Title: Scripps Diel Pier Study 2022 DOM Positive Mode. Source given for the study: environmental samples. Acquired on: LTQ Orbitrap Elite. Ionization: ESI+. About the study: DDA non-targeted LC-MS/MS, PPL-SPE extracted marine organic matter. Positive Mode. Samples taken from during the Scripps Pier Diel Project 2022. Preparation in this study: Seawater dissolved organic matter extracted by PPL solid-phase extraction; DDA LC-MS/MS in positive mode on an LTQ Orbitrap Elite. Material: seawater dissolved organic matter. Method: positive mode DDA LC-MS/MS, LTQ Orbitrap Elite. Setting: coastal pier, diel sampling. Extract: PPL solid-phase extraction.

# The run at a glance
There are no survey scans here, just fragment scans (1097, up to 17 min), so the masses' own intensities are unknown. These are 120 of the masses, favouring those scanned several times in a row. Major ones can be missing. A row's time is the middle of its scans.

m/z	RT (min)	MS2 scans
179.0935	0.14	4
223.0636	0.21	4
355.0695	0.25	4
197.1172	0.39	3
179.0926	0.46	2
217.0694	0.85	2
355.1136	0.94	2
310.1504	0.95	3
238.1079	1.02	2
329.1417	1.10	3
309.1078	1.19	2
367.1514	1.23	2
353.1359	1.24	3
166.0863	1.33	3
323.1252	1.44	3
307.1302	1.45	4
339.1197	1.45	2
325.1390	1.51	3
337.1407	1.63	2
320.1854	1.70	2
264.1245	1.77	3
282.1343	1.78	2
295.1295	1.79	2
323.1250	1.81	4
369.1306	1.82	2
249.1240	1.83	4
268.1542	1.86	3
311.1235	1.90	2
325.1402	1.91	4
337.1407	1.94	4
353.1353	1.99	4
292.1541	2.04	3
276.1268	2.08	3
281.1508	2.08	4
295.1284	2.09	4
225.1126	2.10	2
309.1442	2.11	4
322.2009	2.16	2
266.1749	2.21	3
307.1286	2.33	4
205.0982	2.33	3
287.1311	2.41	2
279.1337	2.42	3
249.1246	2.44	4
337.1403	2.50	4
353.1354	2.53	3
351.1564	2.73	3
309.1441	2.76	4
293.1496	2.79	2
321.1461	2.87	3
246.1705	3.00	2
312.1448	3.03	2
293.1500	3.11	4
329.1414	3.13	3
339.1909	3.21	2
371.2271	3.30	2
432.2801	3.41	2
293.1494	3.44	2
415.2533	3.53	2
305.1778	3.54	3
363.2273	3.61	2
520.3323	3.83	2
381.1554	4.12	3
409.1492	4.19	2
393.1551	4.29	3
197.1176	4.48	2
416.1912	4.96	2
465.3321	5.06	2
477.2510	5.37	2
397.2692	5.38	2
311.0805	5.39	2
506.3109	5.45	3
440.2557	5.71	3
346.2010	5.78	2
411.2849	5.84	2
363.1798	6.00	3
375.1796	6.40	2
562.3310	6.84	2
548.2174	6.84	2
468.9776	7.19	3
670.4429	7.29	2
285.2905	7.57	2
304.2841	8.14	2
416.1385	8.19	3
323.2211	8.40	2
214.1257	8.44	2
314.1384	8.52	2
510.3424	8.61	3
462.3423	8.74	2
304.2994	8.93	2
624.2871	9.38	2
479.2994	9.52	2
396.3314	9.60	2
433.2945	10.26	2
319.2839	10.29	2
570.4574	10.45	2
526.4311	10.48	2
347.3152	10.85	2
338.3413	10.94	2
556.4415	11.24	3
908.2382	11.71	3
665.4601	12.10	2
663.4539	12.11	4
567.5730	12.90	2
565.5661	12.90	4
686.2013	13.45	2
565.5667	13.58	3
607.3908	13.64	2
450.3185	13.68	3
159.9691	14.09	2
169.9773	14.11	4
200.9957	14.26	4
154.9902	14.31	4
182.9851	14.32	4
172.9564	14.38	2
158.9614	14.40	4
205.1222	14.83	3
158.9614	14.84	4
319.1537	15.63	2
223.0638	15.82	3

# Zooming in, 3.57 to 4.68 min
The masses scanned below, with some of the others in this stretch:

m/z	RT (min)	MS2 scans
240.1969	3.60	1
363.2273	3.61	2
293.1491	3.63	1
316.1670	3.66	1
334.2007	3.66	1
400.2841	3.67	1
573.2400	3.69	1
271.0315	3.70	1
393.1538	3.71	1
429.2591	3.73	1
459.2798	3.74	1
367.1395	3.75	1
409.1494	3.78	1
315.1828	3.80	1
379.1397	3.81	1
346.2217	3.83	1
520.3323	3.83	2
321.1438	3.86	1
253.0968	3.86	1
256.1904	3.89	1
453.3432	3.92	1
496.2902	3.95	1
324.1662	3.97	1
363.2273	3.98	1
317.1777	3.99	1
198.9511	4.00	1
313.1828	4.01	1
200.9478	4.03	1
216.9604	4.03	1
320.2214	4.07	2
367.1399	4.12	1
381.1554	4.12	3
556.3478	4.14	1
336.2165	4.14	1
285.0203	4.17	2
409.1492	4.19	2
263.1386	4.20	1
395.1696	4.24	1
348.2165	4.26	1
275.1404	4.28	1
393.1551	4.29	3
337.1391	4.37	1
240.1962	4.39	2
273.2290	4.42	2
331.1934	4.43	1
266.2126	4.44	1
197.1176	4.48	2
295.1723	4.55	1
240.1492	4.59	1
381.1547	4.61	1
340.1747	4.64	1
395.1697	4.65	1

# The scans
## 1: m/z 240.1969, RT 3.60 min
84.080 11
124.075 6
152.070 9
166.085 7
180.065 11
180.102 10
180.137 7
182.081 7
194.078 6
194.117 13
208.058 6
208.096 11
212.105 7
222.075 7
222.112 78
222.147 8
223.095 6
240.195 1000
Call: Low-mass fragments fit 124.075 C7H10NO+, 84.080 C5H10N+.

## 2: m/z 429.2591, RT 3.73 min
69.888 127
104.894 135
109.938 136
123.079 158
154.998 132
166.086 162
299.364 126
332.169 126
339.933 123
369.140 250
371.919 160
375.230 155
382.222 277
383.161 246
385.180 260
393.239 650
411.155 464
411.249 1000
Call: Composition C21H37N2O7+; not identified further. A better scan would help confirm this.

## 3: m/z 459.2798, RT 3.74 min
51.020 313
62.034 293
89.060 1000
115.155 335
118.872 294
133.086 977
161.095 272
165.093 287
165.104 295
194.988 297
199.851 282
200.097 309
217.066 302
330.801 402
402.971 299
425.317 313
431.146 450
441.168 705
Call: Likely decaethylene glycol, OCCOCCOCCOCCOCCOCCOCCOCCOCCOCCO (C20H42O11, [M+H]+).

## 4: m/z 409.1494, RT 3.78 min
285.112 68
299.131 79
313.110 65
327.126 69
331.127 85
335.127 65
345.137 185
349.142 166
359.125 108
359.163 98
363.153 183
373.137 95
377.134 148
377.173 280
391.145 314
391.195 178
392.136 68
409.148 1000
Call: Tentative composition C20H25O9+.

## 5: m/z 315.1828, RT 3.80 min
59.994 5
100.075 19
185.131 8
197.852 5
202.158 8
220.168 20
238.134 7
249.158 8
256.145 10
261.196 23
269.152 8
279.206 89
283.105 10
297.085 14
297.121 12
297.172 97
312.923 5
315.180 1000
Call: Neutral losses: H2O to 297.172, HCl to 279.206. Low-mass fragments fit 100.075 C5H10NO+. Ranked ion formulas (unconfirmed): C16H28ClN2O2+ 0.15.

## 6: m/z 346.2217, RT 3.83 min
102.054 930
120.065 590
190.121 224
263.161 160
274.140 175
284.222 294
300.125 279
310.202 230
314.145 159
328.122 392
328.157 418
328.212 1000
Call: Ion C17H32NO6+, likely [M+H]+ of C17H31NO6; structure open.

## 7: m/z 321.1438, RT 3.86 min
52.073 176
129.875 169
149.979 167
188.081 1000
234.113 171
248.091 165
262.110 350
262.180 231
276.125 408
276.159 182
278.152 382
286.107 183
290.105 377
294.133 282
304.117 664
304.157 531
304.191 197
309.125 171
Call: Neutral losses: NH3 to 304.117, HCN to 294.133.

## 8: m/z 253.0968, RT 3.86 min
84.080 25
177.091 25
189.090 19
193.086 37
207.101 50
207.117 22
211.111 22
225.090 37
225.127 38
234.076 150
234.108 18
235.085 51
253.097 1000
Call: Neutral losses: H2O to 235.085. Low-mass fragments fit 84.080 C5H10N+. Commonly read as 84.080 (lysine or pipecolate immonium), though other structures fit.

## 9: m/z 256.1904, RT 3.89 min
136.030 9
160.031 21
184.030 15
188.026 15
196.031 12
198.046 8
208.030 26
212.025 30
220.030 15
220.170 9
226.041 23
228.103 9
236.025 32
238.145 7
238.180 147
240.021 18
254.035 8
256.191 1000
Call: Tentative composition C14H26NO3+.

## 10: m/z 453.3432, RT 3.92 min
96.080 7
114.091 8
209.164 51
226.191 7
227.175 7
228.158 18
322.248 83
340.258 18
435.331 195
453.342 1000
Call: Tentatively O=C1CCCCCNC(=O)CCCCCNC(=O)CCCCCNC(=O)CCCCCN1 (C24H44N4O4, [M+H]+). Confidence 0.64. Class: Lactams.
Fragment ions: 453.342: C24H45N4O4+ precursor; 435.331: C24H43N4O3+; 340.258: C18H34N3O3+; 322.248: C18H32N3O2+; 228.158: C12H22NO3+; 209.164: C12H21N2O+; 114.091: C6H12NO+
Chance of each structure for C24H44N4O4 [M+H]+: O=C1CCCCCNC(=O)CCCCCNC(=O)CCCCCNC(=O)CCCCCN1 (64%); none of these (36%)

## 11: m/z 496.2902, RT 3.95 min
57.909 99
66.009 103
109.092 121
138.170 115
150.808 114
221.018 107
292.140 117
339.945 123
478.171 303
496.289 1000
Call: Composition C26H42NO8+; not identified further. A better scan would help confirm this.

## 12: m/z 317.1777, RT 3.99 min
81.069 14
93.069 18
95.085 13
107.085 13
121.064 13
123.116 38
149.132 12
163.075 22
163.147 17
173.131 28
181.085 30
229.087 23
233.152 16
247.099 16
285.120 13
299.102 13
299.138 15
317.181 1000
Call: Low-mass fragments fit 163.147 C12H19+, 149.132 C11H17+, 123.116 C9H15+, 107.085 C8H11+, 93.069 C7H9+, 81.069 C6H9+.

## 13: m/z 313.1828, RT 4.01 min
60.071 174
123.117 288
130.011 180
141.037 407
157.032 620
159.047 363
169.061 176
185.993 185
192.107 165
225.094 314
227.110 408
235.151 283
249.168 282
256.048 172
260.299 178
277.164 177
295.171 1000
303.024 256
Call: Neutral losses: H2O to 295.171. Low-mass fragments fit 123.117 C9H15+.

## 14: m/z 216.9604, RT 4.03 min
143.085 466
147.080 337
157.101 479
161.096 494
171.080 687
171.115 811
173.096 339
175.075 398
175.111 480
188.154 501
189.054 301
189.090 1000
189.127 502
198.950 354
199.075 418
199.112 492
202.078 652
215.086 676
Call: Composition C6H6BrN2O2+; not identified further. A better scan would help confirm this.

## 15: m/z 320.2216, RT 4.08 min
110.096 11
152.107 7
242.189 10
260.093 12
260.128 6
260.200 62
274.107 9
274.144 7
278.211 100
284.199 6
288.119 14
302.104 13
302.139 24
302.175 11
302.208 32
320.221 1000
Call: Ion C19H30NO3+, likely [M+H]+ of C19H29NO3; structure open. A better scan would help confirm this. Confidence 0.73.
Fragment ions: 320.221: C19H30NO3+ precursor; 284.199: C19H26NO+; 278.211: C17H28NO2+; 260.200: C17H26NO+; 242.189: C17H24N+; 152.107: C9H14NO+; 110.096: C7H12N+

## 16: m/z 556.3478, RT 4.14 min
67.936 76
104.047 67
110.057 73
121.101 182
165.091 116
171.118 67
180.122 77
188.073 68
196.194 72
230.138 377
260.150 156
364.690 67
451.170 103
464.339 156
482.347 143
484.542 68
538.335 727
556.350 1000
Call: Neutral losses: H2O to 538.335, C2H2O3 to 482.347. Low-mass fragments fit 121.101 C9H13+.

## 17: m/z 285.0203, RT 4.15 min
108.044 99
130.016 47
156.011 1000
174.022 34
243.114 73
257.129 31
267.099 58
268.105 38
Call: Tentatively Sulfachloropyridazine, Nc1ccc(S(=O)(=O)Nc2ccc(Cl)nn2)cc1 or a related isomer (C10H9ClN4O2S, [M+H]+). Confidence 0.65. Class: Benzene and substituted derivatives. A better scan would help confirm this.
Fragment ions: 156.011: C6H6NO2S+; 130.016: C4H5ClN3+; 108.044: C6H6NO+
Chance of each structure for C10H9ClN4O2S [M+H]+: Sulfachloropyridazine, Nc1ccc(S(=O)(=O)Nc2ccc(Cl)nn2)cc1 (47%); Sulfaclozine, Nc1ccc(S(=O)(=O)Nc2cncc(Cl)n2)cc1 (15%); none of these (38%)

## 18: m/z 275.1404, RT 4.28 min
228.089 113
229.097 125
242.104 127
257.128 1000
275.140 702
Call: Neutral losses: H2O to 257.128, C2H6O to 229.097.

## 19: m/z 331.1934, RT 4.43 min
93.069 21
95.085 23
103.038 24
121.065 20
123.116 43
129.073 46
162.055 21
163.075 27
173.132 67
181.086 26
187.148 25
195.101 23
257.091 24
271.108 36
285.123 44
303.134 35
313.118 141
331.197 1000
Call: Low-mass fragments fit 173.132 C13H17+, 123.116 C9H15+, 121.065 C8H9O+, 103.038 C4H7O3+, 95.085 C7H11+, 93.069 C7H9+.

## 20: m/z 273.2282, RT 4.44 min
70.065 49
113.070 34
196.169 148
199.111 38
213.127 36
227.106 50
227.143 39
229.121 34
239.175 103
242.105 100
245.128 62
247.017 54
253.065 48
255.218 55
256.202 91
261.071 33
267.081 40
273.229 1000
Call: Composition C13H29N4O2+; not identified further. A better scan would help confirm this.

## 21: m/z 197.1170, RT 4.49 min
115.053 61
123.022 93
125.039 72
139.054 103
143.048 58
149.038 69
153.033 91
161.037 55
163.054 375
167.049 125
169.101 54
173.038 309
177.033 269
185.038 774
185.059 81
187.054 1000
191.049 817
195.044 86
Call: Unassigned.

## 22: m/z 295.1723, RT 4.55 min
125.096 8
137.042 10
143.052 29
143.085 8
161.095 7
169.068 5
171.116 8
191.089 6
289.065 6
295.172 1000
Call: Ranked ion formulas (unconfirmed): C17H27O2S+ 0.89. Under C17H27O2S+: assigned product ions: 191.089 C12H15S+, 171.116 C13H15+, 169.068 C9H13OS+, 161.095 C11H13O+, 143.085 C11H11+, 143.052 C7H11OS+, 137.042 C8H9S+, 125.096 C8H13O+.

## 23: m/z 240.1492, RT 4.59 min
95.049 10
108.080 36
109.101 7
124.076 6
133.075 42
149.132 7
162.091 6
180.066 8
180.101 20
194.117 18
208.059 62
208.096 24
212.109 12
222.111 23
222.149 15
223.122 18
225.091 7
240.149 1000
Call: Composition C15H18N3+; not identified further. A better scan would help confirm this.

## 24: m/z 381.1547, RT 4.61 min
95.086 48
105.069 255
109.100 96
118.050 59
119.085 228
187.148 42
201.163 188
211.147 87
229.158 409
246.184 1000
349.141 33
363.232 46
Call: Low-mass fragments fit 119.085 C9H11+, 118.050 C4H8NO3+, 109.100 C8H13+, 105.069 C8H9+.

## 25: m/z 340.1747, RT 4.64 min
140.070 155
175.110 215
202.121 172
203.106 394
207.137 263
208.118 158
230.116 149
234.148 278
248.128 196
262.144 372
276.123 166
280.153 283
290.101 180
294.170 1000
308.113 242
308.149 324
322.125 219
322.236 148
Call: Ion C17H26NO6+, likely [M+H]+ of C17H25NO6; structure open.

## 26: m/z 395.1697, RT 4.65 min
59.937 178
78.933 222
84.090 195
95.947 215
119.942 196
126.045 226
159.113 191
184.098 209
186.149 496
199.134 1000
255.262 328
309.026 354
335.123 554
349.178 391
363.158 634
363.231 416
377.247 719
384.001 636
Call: Tentative composition C20H27O8+. Another ion of the same compound would help confirm this.

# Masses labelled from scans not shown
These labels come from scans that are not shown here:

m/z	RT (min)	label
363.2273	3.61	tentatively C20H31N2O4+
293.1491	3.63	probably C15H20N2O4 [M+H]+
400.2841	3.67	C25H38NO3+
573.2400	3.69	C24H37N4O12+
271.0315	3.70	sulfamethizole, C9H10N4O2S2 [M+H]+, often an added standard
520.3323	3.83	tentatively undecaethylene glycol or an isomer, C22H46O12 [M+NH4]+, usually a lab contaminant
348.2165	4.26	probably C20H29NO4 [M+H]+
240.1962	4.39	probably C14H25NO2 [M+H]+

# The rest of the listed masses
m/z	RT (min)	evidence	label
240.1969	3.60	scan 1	no label
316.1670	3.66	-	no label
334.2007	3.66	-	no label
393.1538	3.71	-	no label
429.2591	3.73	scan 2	probably C21H37N2O7+
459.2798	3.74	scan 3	likely decaethylene glycol, C20H42O11 [M+H]+, usually a lab contaminant
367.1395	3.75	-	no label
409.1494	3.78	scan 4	tentatively C20H25O9+
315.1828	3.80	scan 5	no label
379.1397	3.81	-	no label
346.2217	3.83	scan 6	probably C17H31NO6 [M+H]+
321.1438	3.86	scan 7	no label
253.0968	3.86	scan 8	no label
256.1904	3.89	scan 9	tentatively C14H26NO3+
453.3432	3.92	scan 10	tentatively O=C1CCCCCNC(=O)CCCCCNC(=O)CCCCCNC(=O)CCCCCN1, C24H44N4O4 [M+H]+, usually a lab contaminant
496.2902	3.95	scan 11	probably C26H42NO8+
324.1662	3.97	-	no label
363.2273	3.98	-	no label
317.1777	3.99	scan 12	no label
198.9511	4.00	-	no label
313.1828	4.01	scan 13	no label
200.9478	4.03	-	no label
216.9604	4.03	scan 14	probably C6H6BrN2O2+
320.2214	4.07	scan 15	probably C19H29NO3 [M+H]+
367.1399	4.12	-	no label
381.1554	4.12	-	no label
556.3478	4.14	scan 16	no label
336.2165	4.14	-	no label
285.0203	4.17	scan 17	tentatively Sulfachloropyridazine or an isomer, C10H9ClN4O2S [M+H]+, often an added standard
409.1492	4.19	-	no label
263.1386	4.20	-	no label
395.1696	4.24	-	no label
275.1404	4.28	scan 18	no label
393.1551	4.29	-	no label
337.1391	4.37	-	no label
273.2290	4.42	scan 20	probably C13H29N4O2+
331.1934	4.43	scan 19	no label
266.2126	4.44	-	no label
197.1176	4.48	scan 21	no label
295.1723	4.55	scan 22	no label
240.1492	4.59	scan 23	probably C15H18N3+
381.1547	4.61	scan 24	no label
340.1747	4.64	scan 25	probably C17H25NO6 [M+H]+
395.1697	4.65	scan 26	tentatively C20H27O8+